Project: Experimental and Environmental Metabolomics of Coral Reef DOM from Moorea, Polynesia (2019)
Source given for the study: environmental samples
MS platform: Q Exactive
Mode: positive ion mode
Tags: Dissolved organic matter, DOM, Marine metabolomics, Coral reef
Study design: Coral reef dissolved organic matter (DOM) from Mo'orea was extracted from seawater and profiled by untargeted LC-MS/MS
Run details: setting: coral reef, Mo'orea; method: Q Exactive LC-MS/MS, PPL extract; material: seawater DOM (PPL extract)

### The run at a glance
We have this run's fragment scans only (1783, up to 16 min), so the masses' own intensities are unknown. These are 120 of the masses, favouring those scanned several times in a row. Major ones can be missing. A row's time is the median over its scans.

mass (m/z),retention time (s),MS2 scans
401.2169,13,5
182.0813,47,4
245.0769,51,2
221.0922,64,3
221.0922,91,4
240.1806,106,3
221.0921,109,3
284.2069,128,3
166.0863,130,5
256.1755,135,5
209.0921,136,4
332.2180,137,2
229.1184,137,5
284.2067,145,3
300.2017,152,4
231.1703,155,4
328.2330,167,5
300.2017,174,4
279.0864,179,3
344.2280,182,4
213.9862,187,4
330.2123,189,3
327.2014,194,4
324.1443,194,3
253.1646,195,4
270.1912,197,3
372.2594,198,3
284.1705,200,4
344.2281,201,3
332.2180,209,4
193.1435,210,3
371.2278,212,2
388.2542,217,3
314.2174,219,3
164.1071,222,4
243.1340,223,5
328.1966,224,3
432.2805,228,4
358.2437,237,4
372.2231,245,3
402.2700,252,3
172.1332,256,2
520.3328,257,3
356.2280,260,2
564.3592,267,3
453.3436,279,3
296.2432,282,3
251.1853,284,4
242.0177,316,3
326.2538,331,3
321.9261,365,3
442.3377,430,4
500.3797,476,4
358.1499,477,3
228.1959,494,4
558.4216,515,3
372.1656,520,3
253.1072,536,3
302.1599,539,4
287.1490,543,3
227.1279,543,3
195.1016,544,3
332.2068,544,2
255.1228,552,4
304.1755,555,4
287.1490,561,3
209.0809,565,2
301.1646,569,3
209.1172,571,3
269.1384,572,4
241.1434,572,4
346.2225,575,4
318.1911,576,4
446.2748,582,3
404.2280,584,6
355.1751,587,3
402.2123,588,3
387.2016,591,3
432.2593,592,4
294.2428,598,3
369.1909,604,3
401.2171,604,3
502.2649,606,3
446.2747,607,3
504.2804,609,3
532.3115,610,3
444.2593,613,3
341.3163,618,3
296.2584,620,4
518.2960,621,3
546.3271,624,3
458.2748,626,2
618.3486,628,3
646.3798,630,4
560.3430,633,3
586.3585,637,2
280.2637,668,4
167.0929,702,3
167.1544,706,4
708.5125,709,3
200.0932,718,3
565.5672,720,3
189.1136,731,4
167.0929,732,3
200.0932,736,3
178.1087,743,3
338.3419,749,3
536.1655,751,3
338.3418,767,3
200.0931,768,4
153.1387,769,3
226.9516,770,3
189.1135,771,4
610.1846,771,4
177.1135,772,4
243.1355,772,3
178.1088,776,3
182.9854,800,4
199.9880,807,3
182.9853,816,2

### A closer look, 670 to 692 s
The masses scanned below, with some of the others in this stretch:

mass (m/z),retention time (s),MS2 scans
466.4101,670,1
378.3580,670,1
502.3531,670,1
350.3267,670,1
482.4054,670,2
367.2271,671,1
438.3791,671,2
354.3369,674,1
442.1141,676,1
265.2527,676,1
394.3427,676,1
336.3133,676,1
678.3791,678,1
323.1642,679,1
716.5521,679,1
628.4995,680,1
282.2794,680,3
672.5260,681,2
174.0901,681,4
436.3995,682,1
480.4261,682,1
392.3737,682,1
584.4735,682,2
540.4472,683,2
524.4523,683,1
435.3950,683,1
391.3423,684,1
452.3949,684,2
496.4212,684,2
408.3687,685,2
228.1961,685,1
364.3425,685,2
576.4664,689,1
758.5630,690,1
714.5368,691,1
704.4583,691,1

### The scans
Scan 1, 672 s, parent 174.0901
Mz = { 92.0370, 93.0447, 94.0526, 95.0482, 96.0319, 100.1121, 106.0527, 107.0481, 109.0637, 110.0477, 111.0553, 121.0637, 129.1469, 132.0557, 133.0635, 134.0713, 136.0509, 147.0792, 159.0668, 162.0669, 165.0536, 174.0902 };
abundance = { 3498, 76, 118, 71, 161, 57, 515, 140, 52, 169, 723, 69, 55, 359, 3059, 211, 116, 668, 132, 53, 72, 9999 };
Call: Mass differences fit HCN to 147.0792. Fragments with one fitting formula: 134.0713 C7H8N3+, 132.0557 C7H6N3+. No confident formula. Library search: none.

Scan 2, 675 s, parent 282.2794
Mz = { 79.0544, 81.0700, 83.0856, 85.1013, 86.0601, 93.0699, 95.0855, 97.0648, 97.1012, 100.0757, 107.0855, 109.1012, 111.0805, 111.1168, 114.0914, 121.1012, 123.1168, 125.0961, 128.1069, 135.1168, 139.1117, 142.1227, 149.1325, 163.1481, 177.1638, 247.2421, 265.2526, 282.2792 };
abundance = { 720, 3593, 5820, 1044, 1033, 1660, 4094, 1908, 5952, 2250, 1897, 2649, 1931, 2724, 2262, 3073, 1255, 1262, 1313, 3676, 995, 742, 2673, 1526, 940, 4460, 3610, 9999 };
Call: The ion is C18H36NO+. Estimated probability 1.00.
Fragment ions: 79.0544: C6H7+; 81.0700: C6H9+; 83.0856: C6H11+; 85.1013: C6H13+; 86.0601: C4H8NO+; 93.0699: C7H9+; 95.0855: C7H11+; 97.0648: C6H9O+; 97.1012: C7H13+; 100.0757: C5H10NO+; 107.0855: C8H11+; 109.1012: C8H13+; 111.0805: C7H11O+; 111.1168: C8H15+; 114.0914: C6H12NO+; 121.1012: C9H13+; 123.1168: C9H15+; 125.0961: C8H13O+; 128.1069: C7H14NO+; 135.1168: C10H15+; 139.1117: C9H15O+; 142.1227: C8H16NO+; 149.1325: C11H17+; 247.2421: C18H31+; 265.2526: C18H33O+; 282.2792: C18H36NO+ precursor

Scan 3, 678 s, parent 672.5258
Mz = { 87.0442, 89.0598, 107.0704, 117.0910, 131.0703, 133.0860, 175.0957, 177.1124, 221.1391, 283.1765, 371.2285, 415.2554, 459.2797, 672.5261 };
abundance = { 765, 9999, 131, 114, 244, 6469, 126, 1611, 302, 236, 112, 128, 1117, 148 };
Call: C34H74NO11+; most likely C34H70O11 as [M+NH4]+. No structure assigned. Estimated probability 0.93.
Fragment ions: 87.0442: C4H7O2+; 89.0598: C4H9O2+; 133.0860: C6H13O3+; 177.1124: C8H17O4+; 459.2797: C20H43O11+; 672.5261: C34H74NO11+ precursor
Ranked candidates for C34H70O11 [M+NH4]+: CCCCCCCCCCCCCCOCCOCCOCCOCCOCCOCCOCCOCCOCCOCCO: 0.28; CCCCCCCCCCCCC(C)OCCOCCOCCOCCOCCOCCOCCOCCOCCOCCO (in silico): 0.05; something else: 0.67

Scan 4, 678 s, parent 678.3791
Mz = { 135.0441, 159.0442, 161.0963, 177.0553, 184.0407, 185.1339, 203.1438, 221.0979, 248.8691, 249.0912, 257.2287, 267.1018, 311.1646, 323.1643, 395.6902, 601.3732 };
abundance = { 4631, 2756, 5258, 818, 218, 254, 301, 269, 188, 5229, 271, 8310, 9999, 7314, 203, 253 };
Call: Candidate ion formulas, none certain: C43H52NO6+, score 0.59. If right, neutral C43H51NO6, [M+H]+. Under C43H52NO6+: fragments: 323.1643 C21H23O3+, 311.1646 C20H23O3+, 267.1018 C17H15O3+, 249.0912 C17H13O2+, 177.0553 C10H9O3+, 161.0963 C11H13O+, 159.0442 C10H7O2+, 135.0441 C8H7O2+. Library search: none.

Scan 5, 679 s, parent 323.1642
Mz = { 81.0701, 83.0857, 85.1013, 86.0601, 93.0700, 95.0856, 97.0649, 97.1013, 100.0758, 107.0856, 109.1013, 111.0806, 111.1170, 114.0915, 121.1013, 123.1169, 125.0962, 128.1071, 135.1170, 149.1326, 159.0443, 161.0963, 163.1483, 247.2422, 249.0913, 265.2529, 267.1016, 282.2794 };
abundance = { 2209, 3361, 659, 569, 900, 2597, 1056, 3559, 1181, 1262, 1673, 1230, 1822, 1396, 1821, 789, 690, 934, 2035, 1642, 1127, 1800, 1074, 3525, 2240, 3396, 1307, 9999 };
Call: Best ion formula, uncertain: C21H23O3+. This scan alone may not settle the call. Estimated probability 0.76.
Fragment ions: 81.0701: C6H9+; 83.0857: C6H11+; 85.1013: C6H13+; 93.0700: C7H9+; 95.0856: C7H11+; 97.0649: C6H9O+; 97.1013: C7H13+; 107.0856: C8H11+; 109.1013: C8H13+; 111.0806: C7H11O+; 111.1170: C8H15+; 121.1013: C9H13+; 123.1169: C9H15+; 125.0962: C8H13O+; 135.1170: C10H15+; 149.1326: C11H17+; 159.0443: C10H7O2+; 161.0963: C11H13O+; 249.0913: C17H13O2+; 267.1016: C17H15O3+

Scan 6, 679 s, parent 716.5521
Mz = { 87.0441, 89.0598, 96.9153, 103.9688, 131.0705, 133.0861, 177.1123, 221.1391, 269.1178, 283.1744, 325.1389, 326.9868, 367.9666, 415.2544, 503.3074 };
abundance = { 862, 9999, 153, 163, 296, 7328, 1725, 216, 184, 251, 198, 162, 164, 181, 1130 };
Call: C36H78NO12+; most likely C36H74O12 as [M+NH4]+. No structure assigned. Estimated probability 0.77.
Fragment ions: 87.0441: C4H7O2+; 89.0598: C4H9O2+; 133.0861: C6H13O3+; 177.1123: C8H17O4+; 503.3074: C22H47O12+
Ranked candidates for C36H74O12 [M+NH4]+: CCCCCCCCCCCCCCOCCOCCOCCOCCOCCOCCOCCOCCOCCOCCOCCO: 0.46; something else: 0.54

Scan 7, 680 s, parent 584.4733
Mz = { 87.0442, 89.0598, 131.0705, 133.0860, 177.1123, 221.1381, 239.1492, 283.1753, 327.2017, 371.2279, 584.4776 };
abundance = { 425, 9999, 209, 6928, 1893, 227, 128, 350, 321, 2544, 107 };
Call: [M+NH4]+ of C30H62O9; a weak lead is CCCCCCCCCCCCCCOCCOCCOCCOCCOCCOCCOCCOCCO or something close to it. Estimated probability 0.60.
Fragment ions: 87.0442: C4H7O2+; 89.0598: C4H9O2+; 133.0860: C6H13O3+; 177.1123: C8H17O4+; 371.2279: C16H35O9+; 584.4776: C30H66NO9+ precursor

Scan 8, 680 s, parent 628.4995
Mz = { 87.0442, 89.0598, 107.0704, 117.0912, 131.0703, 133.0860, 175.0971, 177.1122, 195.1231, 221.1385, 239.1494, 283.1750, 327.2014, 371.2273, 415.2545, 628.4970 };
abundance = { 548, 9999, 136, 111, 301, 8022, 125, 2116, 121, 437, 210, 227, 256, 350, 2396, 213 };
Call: [M+NH4]+ of C32H66O10; a weak lead is CCCCCCCCCCCCCCOCCOCCOCCOCCOCCOCCOCCOCCOCCO or something close to it. Estimated probability 0.66. Likely class: Organooxygen compounds.
Fragment ions: 87.0442: C4H7O2+; 89.0598: C4H9O2+; 133.0860: C6H13O3+; 177.1122: C8H17O4+; 221.1385: C10H21O5+; 415.2545: C18H39O10+; 628.4970: C32H70NO10+ precursor

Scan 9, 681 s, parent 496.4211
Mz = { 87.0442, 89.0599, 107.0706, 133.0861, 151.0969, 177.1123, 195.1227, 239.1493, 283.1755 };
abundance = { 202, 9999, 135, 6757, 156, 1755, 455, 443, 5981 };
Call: C26H58NO7+; most likely C26H54O7 as [M+NH4]+. No structure assigned. Estimated probability 0.92.
Fragment ions: 195.1227: C8H19O5+; 239.1493: C10H23O6+; 283.1755: C12H27O7+

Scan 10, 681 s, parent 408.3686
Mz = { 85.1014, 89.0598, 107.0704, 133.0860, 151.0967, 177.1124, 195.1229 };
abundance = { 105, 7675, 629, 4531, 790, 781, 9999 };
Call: [M+NH4]+ of C22H46O5; a weak lead is 2-[2-[2-(2-tetradecoxyethoxy)ethoxy]ethoxy]ethanol, CCCCCCCCCCCCCCOCCOCCOCCOCCO or something close to it. Estimated probability 0.64. Likely class: Organooxygen compounds.
Fragment ions: 107.0704: C4H11O3+; 151.0967: C6H15O4+; 195.1229: C8H19O5+

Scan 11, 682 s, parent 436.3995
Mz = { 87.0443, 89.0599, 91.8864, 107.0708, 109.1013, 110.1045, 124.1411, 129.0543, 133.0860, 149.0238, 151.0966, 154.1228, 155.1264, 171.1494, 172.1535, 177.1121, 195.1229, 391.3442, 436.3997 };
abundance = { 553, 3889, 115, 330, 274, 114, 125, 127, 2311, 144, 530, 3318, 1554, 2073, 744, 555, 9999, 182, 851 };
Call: The ion is C24H54NO5+. Estimated probability 0.99. Likely class: Organooxygen compounds.
Fragment ions: 87.0443: C4H7O2+; 151.0966: C6H15O4+; 154.1228: C9H16NO+; 195.1229: C8H19O5+; 436.3997: C24H54NO5+ precursor

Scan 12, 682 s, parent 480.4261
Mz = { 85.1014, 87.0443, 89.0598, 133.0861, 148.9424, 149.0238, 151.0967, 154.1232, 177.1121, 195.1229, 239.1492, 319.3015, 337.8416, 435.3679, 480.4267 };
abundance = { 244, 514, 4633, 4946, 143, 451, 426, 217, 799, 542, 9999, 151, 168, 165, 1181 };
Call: [M+NH4]+ of C26H54O6; a weak lead is 2-[2-[2-[2-(2-hexadecoxyethoxy)ethoxy]ethoxy]ethoxy]ethanol, CCCCCCCCCCCCCCCCOCCOCCOCCOCCOCCO or something close to it. Estimated probability 0.55.
Fragment ions: 87.0443: C4H7O2+; 151.0967: C6H15O4+; 195.1229: C8H19O5+; 239.1492: C10H23O6+; 480.4267: C26H58NO6+ precursor

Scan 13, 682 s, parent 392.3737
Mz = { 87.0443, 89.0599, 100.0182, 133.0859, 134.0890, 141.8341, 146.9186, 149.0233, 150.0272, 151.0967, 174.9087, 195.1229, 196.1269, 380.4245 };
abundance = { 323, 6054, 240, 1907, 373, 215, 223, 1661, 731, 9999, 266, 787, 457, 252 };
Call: C22H50NO4+; most likely C22H46O4 as [M+NH4]+. No structure assigned. Estimated probability 0.87.
Fragment ions: 151.0967: C6H15O4+
Ranked candidates for C22H46O4 [M+NH4]+: 2-[2-(2-hexadecoxyethoxy)ethoxy]ethanol, CCCCCCCCCCCCCCCCOCCOCCOCCO: 0.56; something else: 0.44

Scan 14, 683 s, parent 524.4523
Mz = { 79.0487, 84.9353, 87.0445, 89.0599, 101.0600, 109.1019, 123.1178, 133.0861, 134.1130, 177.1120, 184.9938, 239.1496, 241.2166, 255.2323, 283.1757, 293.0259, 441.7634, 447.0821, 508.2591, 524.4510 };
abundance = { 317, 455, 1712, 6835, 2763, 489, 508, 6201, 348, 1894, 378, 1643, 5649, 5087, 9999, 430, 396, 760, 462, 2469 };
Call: C28H62NO7+; most likely C28H58O7 as [M+NH4]+. No structure assigned. Estimated probability 0.88.
Fragment ions: 87.0445: C4H7O2+; 101.0600: C5H9O2+; 109.1019: C8H13+; 123.1178: C9H15+; 239.1496: C10H23O6+; 241.2166: C15H29O2+; 255.2323: C16H31O2+; 283.1757: C12H27O7+; 524.4510: C28H62NO7+ precursor
Ranked candidates for C28H58O7 [M+NH4]+: CCCCCCCCCCCCCCCCOCCOCCOCCOCCOCCOCCO: 0.45; CCCCCCCCCCCCCCC(C)OCCOCCOCCOCCOCCOCCO (in silico): 0.04; something else: 0.51

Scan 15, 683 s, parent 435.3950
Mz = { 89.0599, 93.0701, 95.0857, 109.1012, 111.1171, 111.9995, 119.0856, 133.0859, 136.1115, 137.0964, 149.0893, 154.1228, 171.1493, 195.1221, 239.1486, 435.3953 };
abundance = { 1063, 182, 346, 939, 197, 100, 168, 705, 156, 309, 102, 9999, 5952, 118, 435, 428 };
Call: The ion is C27H51N2O2+. Estimated probability 1.00.
Fragment ions: 109.1012: C8H13+; 154.1228: C9H16NO+; 171.1493: C9H19N2O+; 435.3953: C27H51N2O2+ precursor

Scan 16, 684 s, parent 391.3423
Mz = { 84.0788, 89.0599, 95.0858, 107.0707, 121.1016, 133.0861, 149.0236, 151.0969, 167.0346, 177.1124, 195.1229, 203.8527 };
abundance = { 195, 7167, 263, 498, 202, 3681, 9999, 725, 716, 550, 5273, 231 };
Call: Appears at about the same time as scan 10, and the two masses fit one molecule, C22H46O5, as [M+NH4]+ there and [M+H]+ here. The ion is then C22H47O5+.
Fragment ions: 107.0707: C4H11O3+; 151.0969: C6H15O4+; 195.1229: C8H19O5+

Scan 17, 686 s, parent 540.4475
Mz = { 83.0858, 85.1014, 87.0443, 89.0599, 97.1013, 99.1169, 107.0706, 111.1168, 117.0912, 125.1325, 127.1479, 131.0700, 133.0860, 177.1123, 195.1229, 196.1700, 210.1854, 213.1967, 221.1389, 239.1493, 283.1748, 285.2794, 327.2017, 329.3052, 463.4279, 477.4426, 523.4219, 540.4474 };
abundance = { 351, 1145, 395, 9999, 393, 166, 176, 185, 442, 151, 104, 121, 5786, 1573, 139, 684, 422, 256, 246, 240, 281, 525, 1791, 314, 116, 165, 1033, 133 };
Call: [M+NH4]+ of C28H58O8; a weak lead is CCCCCCCCCCCCCCOCCOCCOCCOCCOCCOCCOCCO or something close to it. Estimated probability 0.58.
Fragment ions: 85.1014: C6H13+; 117.0912: C6H13O2+; 196.1700: C12H22NO+; 210.1854: C13H24NO+; 285.2794: C18H37O2+; 327.2017: C14H31O8+; 523.4219: C28H59O8+; 540.4474: C28H62NO8+ precursor

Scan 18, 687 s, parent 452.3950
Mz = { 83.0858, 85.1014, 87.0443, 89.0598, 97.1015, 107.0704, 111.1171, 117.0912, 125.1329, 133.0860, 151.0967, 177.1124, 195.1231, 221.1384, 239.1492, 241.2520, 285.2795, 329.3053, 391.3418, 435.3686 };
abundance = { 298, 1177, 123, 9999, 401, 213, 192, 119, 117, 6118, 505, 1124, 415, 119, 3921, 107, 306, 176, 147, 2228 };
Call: Likely CCCCCCCCCCCCCCOCCOCCOCCOCCOCCO or a close isomer (C24H50O6, [M+NH4]+). Estimated probability 0.74.
Fragment ions: 85.1014: C6H13+; 97.1015: C7H13+; 151.0967: C6H15O4+; 195.1231: C8H19O5+; 239.1492: C10H23O6+; 435.3686: C24H51O6+

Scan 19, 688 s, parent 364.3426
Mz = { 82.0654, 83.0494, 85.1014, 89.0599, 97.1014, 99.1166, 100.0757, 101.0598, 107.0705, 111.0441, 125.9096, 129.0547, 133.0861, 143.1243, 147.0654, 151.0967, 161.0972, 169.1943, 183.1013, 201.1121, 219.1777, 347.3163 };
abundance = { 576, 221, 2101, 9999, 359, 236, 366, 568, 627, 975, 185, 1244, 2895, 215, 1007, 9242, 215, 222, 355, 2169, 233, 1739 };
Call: [M+NH4]+ of C20H42O4; a weak lead is 2-[2-(2-tetradecoxyethoxy)ethoxy]ethanol, CCCCCCCCCCCCCCOCCOCCOCCO or something close to it. Estimated probability 0.59.
Fragment ions: 85.1014: C6H13+; 101.0598: C5H9O2+; 107.0705: C4H11O3+; 151.0967: C6H15O4+; 347.3163: C20H43O4+

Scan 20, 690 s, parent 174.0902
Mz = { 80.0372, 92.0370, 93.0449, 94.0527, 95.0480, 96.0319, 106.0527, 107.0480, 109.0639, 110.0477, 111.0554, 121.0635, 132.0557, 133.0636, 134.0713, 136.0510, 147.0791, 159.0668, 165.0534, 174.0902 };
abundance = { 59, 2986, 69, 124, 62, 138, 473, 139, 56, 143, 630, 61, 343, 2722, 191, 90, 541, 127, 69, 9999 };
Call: Mass differences fit HCN to 147.0791. Fragments with one fitting formula: 134.0713 C7H8N3+, 132.0557 C7H6N3+. No confident formula. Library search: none.

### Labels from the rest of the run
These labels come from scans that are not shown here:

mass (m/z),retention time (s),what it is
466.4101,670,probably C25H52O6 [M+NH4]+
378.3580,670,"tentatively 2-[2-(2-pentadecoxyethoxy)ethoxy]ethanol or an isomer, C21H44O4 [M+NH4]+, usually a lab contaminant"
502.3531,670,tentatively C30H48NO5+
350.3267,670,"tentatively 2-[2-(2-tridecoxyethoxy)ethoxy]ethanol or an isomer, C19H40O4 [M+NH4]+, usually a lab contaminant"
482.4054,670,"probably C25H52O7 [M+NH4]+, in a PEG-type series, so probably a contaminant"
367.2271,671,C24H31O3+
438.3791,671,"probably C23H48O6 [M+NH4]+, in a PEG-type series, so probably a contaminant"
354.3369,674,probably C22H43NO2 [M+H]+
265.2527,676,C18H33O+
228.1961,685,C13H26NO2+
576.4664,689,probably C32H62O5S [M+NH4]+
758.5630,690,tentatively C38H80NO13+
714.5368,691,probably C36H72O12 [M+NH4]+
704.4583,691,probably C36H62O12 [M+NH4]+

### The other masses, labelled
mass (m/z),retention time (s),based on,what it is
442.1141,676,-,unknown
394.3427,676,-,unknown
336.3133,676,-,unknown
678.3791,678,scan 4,unknown
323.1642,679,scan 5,tentatively C21H23O3+
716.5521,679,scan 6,"probably C36H74O12 [M+NH4]+, in a PEG-type series, so probably a contaminant"
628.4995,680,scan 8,"tentatively CCCCCCCCCCCCCCOCCOCCOCCOCCOCCOCCOCCOCCOCCO or an isomer, C32H66O10 [M+NH4]+, usually a lab contaminant"
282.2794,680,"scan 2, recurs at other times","C18H36NO+ (perhaps background, or a peak's tail)"
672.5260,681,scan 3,"probably C34H70O11 [M+NH4]+, in a PEG-type series, so probably a contaminant"
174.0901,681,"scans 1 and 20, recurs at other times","unknown (perhaps background, or a peak's tail)"
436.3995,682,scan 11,C24H54NO5+
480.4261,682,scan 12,"tentatively 2-[2-[2-[2-(2-hexadecoxyethoxy)ethoxy]ethoxy]ethoxy]ethanol or an isomer, C26H54O6 [M+NH4]+, usually a lab contaminant"
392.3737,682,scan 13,probably C22H46O4 [M+NH4]+
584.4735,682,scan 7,"tentatively CCCCCCCCCCCCCCOCCOCCOCCOCCOCCOCCOCCOCCO or an isomer, C30H62O9 [M+NH4]+, usually a lab contaminant"
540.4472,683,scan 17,"tentatively CCCCCCCCCCCCCCOCCOCCOCCOCCOCCOCCOCCO or an isomer, C28H58O8 [M+NH4]+, usually a lab contaminant"
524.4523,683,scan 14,probably C28H58O7 [M+NH4]+
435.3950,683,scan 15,C27H51N2O2+
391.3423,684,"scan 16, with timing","probably [M+H]+ of the molecule that gives 408.3687 (C22H46O5), usually a lab contaminant"
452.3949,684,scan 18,"likely CCCCCCCCCCCCCCOCCOCCOCCOCCOCCO or an isomer, C24H50O6 [M+NH4]+, usually a lab contaminant"
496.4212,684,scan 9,"probably C26H54O7 [M+NH4]+, in a PEG-type series, so probably a contaminant"
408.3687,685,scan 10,"tentatively 2-[2-[2-(2-tetradecoxyethoxy)ethoxy]ethoxy]ethanol or an isomer, C22H46O5 [M+NH4]+, usually a lab contaminant"
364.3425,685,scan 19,"tentatively 2-[2-(2-tetradecoxyethoxy)ethoxy]ethanol or an isomer, C20H42O4 [M+NH4]+, usually a lab contaminant"

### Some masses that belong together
- At 685 s, 2 masses probably come from one molecule, tentatively 2-[2-[2-(2-tetradecoxyethoxy)ethoxy]ethoxy]ethanol or an isomer (C22H46O5), usually a lab contaminant: 408.3687 [M+NH4]+ and 391.3423 [M+H]+.